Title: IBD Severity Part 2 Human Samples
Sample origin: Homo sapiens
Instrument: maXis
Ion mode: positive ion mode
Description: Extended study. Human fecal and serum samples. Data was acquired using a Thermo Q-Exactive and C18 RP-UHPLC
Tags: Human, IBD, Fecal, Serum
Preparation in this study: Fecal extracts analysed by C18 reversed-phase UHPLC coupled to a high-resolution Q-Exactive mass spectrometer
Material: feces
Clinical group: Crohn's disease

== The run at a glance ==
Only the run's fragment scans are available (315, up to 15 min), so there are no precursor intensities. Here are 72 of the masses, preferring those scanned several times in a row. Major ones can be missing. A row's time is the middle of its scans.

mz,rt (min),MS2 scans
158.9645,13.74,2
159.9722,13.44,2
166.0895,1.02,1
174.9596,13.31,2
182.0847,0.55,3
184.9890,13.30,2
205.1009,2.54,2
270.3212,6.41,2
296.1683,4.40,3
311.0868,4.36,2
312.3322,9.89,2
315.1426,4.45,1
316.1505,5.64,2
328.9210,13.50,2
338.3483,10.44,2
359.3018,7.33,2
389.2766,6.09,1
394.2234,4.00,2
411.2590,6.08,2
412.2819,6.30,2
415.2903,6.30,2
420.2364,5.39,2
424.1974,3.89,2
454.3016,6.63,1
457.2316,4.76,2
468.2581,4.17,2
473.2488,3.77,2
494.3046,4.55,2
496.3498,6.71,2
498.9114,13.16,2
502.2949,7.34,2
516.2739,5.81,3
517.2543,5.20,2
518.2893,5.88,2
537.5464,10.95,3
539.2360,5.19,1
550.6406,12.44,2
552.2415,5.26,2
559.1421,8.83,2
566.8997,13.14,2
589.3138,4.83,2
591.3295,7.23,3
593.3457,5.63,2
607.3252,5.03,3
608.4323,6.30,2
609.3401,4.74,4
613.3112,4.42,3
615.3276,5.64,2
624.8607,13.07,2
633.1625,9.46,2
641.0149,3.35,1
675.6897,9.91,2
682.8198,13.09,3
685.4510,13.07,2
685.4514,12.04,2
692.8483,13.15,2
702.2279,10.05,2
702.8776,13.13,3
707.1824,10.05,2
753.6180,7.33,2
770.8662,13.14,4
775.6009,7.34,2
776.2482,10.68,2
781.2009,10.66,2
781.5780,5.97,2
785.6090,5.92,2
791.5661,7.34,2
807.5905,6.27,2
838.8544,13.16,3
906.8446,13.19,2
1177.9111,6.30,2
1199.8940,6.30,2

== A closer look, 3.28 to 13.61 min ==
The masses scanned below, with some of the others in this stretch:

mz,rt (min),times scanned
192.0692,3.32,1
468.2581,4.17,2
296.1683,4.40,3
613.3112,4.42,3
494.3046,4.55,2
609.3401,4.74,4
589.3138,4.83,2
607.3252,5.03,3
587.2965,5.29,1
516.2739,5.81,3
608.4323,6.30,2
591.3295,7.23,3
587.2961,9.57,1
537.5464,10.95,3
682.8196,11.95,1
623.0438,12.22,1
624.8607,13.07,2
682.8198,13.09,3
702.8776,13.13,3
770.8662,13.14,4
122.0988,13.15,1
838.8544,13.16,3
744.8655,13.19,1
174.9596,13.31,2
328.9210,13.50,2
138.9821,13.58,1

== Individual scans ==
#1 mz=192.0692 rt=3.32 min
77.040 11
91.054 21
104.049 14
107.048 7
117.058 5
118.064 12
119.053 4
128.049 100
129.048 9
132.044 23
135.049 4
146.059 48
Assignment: Likely calcium adduct ion: CaC7H12N4+.

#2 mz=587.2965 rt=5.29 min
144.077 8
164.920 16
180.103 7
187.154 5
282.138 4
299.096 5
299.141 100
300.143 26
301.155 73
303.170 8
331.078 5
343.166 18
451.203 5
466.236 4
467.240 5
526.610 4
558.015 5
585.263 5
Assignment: Best ion formula, uncertain: C33H39N4O6+.
Chance of each structure for C33H38N4O6 [M+H]+:
C=CC1=C(C)C(=O)NC1=Cc1[nH]c(Cc2[nH]c(CC3=NC(=O)C(CC)=C3C)c(C)c2CCC(=O)O)c(CCC(=O)O)c1C, p=0.24
not listed, p=0.76
Peak formulas, by exact mass:
m/z 451.203 C29H27N2O3+
m/z 331.078 C18H11N4O3+
m/z 299.096 C11H15N4O6+
m/z 187.154 C8H19N4O+
m/z 144.077 C5H10N3O2+

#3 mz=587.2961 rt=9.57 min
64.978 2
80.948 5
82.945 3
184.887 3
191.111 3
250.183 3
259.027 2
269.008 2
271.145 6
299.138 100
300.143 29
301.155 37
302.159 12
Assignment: Best ion formula, uncertain: C33H39N4O6+. Likely class: Tetrapyrroles and derivatives.

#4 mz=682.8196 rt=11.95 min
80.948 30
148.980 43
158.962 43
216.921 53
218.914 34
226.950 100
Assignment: Reads as inorganic or metal-containing ion.

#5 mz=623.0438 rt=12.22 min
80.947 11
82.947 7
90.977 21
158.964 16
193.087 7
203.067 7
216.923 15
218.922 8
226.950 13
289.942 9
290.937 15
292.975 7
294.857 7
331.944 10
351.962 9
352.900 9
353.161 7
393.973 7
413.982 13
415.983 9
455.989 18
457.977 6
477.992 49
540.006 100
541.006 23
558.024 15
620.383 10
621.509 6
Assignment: Reads as inorganic or metal-containing ion. A better scan would help confirm this.

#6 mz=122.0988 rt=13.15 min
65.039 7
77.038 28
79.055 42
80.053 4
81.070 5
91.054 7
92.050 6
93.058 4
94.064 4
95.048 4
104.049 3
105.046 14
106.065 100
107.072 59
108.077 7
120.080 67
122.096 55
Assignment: C8H12N+; most likely C8H11N as [M+H]+. No structure assigned.
Chance of each structure for C8H11N [M+H]+:
2,4,6-Trimethylpyridine, Cc1cc(C)nc(C)c1, p=0.25
2,4-Dimethylaniline, Cc1ccc(N)c(C)c1, p=0.07
N,N-Dimethylaniline, CN(C)c1ccccc1, p=0.04
not listed, p=0.64
Peak formulas, by exact mass:
m/z 122.096 C8H12N+ (precursor)
m/z 106.065 C7H8N+ (loss of CH4)
m/z 94.064 C6H8N+ (loss of C2H4)
m/z 92.050 C6H6N+ (loss of C2H6)
m/z 91.054 C7H7+ (loss of CH5N)
m/z 81.070 C6H9+ (loss of C2H3N)
m/z 79.055 C6H7+ (loss of C2H5N)
m/z 77.038 C6H5+ (loss of C2H7N)
m/z 65.039 C5H5+ (loss of C3H7N)

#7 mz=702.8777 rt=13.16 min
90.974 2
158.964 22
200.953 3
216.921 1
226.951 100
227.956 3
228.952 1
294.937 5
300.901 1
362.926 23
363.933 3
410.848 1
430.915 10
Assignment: Likely salt cluster ion: C10O10F15Na6+.

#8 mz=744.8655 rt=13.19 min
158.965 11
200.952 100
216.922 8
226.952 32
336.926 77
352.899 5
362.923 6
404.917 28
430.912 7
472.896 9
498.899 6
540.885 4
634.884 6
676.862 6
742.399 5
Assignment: Likely salt cluster ion: C8H13O22PNa11+.

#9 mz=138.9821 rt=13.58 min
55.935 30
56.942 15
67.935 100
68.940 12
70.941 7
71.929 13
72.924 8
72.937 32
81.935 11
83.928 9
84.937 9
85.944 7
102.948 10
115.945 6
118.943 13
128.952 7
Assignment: Reads as inorganic or metal-containing ion.

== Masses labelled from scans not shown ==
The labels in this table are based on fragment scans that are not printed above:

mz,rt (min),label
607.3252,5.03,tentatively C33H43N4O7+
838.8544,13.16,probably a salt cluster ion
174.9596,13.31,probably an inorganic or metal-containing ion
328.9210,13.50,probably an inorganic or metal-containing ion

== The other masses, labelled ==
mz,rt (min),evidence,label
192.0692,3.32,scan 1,probably a calcium adduct ion
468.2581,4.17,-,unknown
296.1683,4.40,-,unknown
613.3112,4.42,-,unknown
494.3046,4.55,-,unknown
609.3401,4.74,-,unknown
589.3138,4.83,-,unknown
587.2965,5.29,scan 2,tentatively C33H39N4O6+
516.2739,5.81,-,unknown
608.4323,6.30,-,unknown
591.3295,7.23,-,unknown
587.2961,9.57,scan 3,tentatively C33H39N4O6+
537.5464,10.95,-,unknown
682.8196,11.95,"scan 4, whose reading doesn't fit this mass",unknown
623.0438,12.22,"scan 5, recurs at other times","probably an inorganic or metal-containing ion (perhaps background, or a peak's tail)"
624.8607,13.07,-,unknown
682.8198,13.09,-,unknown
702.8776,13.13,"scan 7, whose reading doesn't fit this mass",unknown
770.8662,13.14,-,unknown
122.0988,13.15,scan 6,probably C8H11N [M+H]+
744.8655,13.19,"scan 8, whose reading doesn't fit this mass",unknown
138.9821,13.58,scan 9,probably an inorganic or metal-containing ion